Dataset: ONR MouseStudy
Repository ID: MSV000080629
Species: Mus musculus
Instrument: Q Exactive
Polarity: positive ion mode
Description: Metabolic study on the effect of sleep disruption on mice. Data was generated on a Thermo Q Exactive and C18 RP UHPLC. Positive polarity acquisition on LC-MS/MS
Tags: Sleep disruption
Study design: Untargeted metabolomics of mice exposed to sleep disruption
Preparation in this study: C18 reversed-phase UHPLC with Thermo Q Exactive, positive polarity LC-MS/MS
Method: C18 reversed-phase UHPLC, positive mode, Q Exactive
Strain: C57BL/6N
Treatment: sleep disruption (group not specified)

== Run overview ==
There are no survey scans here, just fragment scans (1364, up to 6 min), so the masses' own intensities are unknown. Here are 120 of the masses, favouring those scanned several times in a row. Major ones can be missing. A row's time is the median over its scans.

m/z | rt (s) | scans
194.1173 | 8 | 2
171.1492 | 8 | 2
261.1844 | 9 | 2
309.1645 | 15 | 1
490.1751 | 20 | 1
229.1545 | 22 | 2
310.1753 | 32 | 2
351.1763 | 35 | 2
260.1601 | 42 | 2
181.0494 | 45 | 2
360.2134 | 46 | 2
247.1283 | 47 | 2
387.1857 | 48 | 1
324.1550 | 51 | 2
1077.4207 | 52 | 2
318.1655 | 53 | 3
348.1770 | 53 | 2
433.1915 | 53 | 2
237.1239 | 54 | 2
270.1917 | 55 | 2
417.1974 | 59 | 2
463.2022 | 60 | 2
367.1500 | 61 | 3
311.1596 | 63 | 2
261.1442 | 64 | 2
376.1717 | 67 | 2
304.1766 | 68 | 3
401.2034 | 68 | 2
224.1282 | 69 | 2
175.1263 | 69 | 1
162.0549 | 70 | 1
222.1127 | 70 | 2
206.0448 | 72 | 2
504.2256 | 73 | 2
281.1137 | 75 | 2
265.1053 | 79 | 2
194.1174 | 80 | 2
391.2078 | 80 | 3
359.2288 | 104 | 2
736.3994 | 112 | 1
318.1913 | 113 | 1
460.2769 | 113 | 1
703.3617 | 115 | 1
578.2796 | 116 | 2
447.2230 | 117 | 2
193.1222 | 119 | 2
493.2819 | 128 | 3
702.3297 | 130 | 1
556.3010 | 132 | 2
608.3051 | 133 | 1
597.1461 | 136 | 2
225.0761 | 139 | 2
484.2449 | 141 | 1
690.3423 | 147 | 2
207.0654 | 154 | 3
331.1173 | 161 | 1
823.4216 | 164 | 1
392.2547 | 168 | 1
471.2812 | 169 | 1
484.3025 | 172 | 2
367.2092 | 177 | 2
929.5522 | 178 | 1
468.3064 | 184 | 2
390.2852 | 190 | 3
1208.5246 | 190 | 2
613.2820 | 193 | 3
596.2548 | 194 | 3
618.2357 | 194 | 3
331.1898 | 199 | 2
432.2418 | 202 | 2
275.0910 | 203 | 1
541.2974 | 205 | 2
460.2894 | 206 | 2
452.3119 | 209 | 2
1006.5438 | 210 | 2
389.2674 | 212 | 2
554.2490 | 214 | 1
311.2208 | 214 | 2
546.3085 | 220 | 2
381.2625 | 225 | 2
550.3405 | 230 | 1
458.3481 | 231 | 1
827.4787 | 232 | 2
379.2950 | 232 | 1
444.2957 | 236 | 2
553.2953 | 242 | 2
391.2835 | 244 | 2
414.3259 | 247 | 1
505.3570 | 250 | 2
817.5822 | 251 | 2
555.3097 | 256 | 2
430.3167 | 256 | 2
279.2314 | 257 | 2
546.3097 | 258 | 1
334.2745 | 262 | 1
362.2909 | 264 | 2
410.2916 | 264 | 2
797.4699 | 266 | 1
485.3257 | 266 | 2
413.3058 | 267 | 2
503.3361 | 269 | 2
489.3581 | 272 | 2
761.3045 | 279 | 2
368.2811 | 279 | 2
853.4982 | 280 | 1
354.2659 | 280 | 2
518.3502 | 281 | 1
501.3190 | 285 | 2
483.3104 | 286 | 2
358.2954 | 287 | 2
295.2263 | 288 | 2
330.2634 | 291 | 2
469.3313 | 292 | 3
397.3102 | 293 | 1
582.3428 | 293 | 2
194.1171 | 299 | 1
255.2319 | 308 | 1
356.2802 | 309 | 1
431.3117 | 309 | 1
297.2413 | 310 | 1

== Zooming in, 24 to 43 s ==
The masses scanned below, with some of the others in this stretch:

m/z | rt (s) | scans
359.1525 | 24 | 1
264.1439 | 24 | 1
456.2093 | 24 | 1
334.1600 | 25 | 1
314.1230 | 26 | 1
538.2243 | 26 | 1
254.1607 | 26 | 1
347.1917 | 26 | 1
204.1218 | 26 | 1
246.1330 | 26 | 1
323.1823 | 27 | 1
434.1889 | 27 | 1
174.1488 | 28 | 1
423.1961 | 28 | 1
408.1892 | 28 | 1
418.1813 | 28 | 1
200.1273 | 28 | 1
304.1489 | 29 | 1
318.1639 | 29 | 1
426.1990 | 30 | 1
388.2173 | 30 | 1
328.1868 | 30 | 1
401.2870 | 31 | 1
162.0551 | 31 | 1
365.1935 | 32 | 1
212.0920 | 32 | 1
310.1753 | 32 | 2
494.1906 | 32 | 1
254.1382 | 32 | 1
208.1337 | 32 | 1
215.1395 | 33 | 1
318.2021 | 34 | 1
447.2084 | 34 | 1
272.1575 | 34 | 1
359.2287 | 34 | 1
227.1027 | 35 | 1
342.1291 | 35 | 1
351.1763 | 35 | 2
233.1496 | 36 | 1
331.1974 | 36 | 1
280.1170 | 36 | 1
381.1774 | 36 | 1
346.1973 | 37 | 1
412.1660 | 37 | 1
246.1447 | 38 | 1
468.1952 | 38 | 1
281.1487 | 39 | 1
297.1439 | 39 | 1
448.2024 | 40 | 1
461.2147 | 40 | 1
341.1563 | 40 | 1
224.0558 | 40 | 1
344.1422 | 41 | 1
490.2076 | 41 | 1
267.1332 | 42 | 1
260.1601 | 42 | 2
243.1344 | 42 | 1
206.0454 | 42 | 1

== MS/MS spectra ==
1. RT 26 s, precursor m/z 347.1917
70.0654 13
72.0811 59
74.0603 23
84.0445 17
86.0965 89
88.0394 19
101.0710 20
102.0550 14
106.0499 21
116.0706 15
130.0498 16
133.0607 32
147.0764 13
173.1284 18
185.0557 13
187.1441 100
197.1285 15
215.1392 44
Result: C14H27N4O6+; most likely C14H26N4O6 as [M+H]+. No structure assigned.

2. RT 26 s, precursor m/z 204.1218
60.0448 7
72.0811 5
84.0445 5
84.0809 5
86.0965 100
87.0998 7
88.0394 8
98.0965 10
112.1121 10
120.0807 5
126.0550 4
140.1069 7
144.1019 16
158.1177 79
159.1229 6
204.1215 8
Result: Composition C9H18NO4+; not identified further. Likely class: Carboxylic acids and derivatives. May be an in-source fragment.

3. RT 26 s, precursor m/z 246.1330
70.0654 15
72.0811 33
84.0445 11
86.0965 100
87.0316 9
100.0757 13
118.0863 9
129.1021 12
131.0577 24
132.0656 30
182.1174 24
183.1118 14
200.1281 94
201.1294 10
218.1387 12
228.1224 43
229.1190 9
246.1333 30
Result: Composition C11H20NO5+; not identified further.

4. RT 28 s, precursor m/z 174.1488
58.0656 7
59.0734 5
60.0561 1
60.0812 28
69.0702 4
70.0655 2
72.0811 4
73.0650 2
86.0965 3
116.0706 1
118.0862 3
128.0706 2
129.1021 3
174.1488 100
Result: Composition C9H20NO2+; not identified further.

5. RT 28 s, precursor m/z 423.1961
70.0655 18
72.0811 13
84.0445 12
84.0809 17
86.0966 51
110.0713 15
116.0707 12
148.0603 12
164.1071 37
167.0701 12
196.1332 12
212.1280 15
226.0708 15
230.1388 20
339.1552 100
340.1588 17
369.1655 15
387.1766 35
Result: C17H31N2O10+; most likely C17H30N2O10 as [M+H]+. No structure assigned.
Possible structures for C17H30N2O10 [M+H]+ (probability): N-Fructosyl isoleucylglutamate, CCC(C)C(NCC1(O)OCC(O)C(O)C1O)C(=O)NC(CCC(=O)O)C(=O)O, p=0.14; CC(C)CC(NCC(=O)C(O)C(O)C(O)CO)C(=O)NC(CCC(=O)O)C(=O)O (in silico), p=0.10; other, p=0.76

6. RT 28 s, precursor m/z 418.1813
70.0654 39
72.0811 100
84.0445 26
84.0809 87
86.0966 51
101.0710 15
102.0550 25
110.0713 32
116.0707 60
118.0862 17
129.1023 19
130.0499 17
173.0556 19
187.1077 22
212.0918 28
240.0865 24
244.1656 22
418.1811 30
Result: C17H28N3O9+; most likely C17H27N3O9 as [M+H]+. No structure assigned.

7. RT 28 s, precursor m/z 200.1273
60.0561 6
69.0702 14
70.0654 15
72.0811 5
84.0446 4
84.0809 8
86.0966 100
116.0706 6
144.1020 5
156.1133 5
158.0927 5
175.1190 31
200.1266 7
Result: Composition C10H18NO3+; not identified further.

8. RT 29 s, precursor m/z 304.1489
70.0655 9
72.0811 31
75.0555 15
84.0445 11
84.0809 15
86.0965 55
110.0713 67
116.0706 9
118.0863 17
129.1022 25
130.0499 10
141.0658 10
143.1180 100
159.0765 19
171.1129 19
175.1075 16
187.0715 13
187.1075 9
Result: C12H22N3O6+; most likely C12H21N3O6 as [M+H]+. No structure assigned.
Possible structures for C12H21N3O6 [M+H]+ (probability): Gly-Ile-Asp, CCC(C)C(NC(=O)CN)C(=O)NC(CC(=O)O)C(=O)O, p=0.09; Gly-Leu-Asp, CC(C)CC(NC(=O)CN)C(=O)NC(CC(=O)O)C(=O)O, p=0.04; other, p=0.87

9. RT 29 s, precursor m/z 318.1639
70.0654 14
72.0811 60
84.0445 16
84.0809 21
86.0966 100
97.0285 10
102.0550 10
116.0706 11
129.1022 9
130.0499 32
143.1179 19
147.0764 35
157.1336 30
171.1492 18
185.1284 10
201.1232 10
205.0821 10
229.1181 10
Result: C13H24N3O6+; most likely C13H23N3O6 as [M+H]+. No structure assigned.

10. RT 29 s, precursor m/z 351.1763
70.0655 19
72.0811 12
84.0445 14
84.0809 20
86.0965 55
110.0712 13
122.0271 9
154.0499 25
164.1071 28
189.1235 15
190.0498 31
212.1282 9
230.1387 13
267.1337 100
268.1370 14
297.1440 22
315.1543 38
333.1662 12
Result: C14H27N2O8+; most likely C14H26N2O8 as [M+H]+. No structure assigned.
Possible structures for C14H26N2O8 [M+H]+ (probability): CC(C)CC(NCC(=O)C(O)C(O)C(O)CO)C(=O)NCC(=O)O (in silico), p=0.10; CC(C)CC(NC(C=O)C(O)C(O)C(O)CO)C(=O)NCC(=O)O (in silico), p=0.03; other, p=0.87

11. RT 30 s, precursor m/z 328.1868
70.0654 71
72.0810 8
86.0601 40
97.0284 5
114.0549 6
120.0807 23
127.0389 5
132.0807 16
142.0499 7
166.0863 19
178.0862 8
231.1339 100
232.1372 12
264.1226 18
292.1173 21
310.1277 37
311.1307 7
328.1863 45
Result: C15H26N3O5+; most likely C15H25N3O5 as [M+H]+. No structure assigned.
Possible structures for C15H25N3O5 [M+H]+ (probability): CC(C)C(NC(=O)C1CC(O)CN1C(=O)C1CCCN1)C(=O)O (in silico), p=0.15; other, p=0.85

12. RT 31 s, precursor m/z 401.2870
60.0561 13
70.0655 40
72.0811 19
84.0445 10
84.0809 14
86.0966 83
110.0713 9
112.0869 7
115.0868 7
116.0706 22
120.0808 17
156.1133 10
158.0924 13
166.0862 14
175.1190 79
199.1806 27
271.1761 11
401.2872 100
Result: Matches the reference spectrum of leucylisoleucylarginine. Formula C18H36N6O4, ion [M+H]+, structure CCC(C)C(NC(=O)C(N)CC(C)C)C(=O)NC(CCCN=C(N)N)C(=O)O. A positional isomer or stereoisomer could give the same spectrum.

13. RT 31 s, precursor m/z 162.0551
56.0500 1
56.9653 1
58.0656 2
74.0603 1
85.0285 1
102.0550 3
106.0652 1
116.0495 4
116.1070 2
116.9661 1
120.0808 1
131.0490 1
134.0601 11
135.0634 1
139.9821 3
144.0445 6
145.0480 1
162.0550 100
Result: Composition C9H8NO2+; not identified further.

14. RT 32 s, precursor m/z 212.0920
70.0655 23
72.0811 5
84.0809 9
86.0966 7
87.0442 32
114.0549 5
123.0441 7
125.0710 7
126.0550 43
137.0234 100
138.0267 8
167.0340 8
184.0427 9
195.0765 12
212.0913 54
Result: Best ion formula, uncertain: C10H14NO4+.

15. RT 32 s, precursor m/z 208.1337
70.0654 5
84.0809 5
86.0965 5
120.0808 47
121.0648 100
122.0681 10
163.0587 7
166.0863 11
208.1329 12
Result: Composition C12H18NO2+; not identified further.

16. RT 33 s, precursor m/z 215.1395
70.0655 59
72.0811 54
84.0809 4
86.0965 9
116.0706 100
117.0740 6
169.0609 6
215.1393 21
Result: Putatively Valylproline (C10H18N2O3, [M+H]+): O=C(C(N)C(C)C)N1CCCC1C(=O)O

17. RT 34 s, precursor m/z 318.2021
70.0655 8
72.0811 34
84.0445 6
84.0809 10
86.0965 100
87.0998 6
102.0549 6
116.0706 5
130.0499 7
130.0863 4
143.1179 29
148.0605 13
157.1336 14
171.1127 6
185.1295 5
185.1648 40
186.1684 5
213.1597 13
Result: C14H28N3O5+; most likely C14H27N3O5 as [M+H]+. No structure assigned.

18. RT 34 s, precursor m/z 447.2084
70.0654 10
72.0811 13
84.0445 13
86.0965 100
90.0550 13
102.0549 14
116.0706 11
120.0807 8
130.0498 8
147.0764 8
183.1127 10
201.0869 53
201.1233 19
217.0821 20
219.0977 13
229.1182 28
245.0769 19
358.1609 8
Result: C18H31N4O9+; most likely C18H30N4O9 as [M+H]+. No structure assigned.
Possible structures for C18H30N4O9 [M+H]+ (probability): CCC(C)C(N)C(=O)NC(CC(=O)O)C(=O)NC(CCC(=O)O)C(=O)NC(C)C(=O)O (in silico), p=0.15; other, p=0.85

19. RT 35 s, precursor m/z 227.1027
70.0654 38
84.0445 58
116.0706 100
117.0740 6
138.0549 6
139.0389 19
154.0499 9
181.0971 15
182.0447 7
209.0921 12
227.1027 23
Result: Composition C10H15N2O4+; not identified further.

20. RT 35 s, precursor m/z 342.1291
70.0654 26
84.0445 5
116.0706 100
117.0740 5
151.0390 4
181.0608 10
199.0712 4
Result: C14H20N3O7+; most likely C14H19N3O7 as [M+H]+. No structure assigned.
Possible structures (probability): O=C(O)CC(NC(=O)C1CCC(=O)N1)C(=O)N1CCCC1C(=O)O as [M+H]+ (in silico), p=0.21; Glu-Asp-Pro, NC(CCC(=O)O)C(=O)NC(CC(=O)O)C(=O)N1CCCC1C(=O)O as [M+H-H2O]+, p=0.03; other, p=0.76

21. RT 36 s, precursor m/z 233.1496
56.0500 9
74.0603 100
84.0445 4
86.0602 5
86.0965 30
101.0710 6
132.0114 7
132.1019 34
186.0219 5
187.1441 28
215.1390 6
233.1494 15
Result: Composition C10H21N2O4+; not identified further.

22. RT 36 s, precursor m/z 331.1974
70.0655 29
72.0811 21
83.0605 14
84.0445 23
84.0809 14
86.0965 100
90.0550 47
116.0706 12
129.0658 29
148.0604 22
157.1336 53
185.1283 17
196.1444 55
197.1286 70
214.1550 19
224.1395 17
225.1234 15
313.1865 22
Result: C14H27N4O5+; most likely C14H26N4O5 as [M+H]+. No structure assigned.
Possible structures for C14H26N4O5 [M+H]+ (probability): Gln-Leu-Ala, CC(C)CC(NC(=O)C(N)CCC(N)=O)C(=O)NC(C)C(=O)O, p=0.12; Gln-Ile-Ala, CCC(C)C(NC(=O)C(N)CCC(N)=O)C(=O)NC(C)C(=O)O, p=0.05; other, p=0.83

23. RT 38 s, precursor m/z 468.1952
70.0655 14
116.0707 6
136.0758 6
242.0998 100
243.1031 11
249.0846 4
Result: Low-mass fragments fit 136.0758 C8H10NO+, 116.0707 C5H10NO2+, 70.0655 C4H8N+.

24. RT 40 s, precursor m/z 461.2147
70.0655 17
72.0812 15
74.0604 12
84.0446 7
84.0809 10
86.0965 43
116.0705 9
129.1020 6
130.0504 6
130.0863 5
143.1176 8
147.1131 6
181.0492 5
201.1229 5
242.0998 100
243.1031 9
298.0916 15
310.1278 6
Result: Low-mass fragments fit 86.0965 C5H12N+, 84.0809 C5H10N+, 74.0604 C3H8NO+, 72.0812 C4H10N+, 70.0655 C4H8N+.

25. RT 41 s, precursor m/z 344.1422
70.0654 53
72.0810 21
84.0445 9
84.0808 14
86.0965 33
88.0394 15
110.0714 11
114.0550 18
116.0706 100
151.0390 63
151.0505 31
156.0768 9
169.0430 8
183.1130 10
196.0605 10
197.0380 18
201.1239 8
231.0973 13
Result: Low-mass fragments fit 116.0706 C5H10NO2+, 114.0550 C5H8NO2+, 86.0965 C5H12N+, 72.0810 C4H10N+, 70.0654 C4H8N+.

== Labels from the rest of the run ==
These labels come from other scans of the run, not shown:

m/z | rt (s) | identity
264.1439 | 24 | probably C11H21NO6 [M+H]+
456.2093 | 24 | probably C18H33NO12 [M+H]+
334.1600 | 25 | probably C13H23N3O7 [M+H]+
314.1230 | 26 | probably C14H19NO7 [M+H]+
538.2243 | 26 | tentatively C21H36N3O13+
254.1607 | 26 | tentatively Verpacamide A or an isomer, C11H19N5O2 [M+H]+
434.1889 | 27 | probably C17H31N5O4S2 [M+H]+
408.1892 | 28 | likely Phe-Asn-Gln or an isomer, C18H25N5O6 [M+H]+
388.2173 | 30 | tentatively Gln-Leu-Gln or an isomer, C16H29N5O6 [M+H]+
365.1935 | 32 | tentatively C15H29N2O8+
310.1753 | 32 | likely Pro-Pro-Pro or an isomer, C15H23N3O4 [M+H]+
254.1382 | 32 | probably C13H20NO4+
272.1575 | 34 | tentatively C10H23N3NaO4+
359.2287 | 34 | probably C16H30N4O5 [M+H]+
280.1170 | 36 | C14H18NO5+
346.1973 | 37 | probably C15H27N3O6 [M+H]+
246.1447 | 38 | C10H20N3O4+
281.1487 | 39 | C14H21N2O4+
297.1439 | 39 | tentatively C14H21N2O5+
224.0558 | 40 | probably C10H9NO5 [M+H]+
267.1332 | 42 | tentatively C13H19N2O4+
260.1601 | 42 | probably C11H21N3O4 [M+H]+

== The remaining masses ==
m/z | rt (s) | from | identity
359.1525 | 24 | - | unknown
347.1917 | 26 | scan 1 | probably C14H26N4O6 [M+H]+
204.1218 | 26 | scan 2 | C9H18NO4+
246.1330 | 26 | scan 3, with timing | probably [M+H-H2O]+ of the molecule that gives 264.1439 (C11H21NO6)
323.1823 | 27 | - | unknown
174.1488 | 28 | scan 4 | C9H20NO2+
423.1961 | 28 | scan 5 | probably C17H30N2O10 [M+H]+
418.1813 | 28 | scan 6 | probably C17H27N3O9 [M+H]+
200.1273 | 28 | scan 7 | C10H18NO3+
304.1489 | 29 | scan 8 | probably C12H21N3O6 [M+H]+
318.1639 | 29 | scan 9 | probably C13H23N3O6 [M+H]+
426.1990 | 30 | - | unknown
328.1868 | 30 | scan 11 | probably C15H25N3O5 [M+H]+
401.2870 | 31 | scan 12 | putatively leucylisoleucylarginine or an isomer, C18H36N6O4 [M+H]+
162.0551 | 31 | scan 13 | C9H8NO2+
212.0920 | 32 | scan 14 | tentatively C10H14NO4+
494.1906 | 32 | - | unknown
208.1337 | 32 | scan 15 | C12H18NO2+
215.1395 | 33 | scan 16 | putatively Valylproline, C10H18N2O3 [M+H]+
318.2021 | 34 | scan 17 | probably C14H27N3O5 [M+H]+
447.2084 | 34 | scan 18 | probably C18H30N4O9 [M+H]+
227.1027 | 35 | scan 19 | C10H15N2O4+
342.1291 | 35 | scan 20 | probably C14H19N3O7 [M+H]+
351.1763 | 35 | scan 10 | probably C14H26N2O8 [M+H]+
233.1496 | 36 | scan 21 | C10H21N2O4+
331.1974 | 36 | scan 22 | probably C14H26N4O5 [M+H]+
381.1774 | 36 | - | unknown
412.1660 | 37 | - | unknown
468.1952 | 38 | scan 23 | unknown
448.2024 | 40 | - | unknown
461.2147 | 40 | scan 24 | unknown
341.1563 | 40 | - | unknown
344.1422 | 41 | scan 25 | unknown
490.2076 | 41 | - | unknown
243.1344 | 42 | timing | probably [M+H-NH3]+ of the molecule that gives 260.1601 (C11H21N3O4)
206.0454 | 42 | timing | probably [M+H-H2O]+ of the molecule that gives 224.0558 (C10H9NO5)

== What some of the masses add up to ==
- At 24 s, 2 masses probably come from one molecule, C11H21NO6: 264.1439 [M+H]+ and 246.1330 [M+H-H2O]+.
- At 40 s, 2 masses probably come from one molecule, C10H9NO5: 224.0558 [M+H]+ and 206.0454 [M+H-H2O]+.
- At 42 s, 2 masses probably come from one molecule, C11H21N3O4: 260.1601 [M+H]+ and 243.1344 [M+H-NH3]+.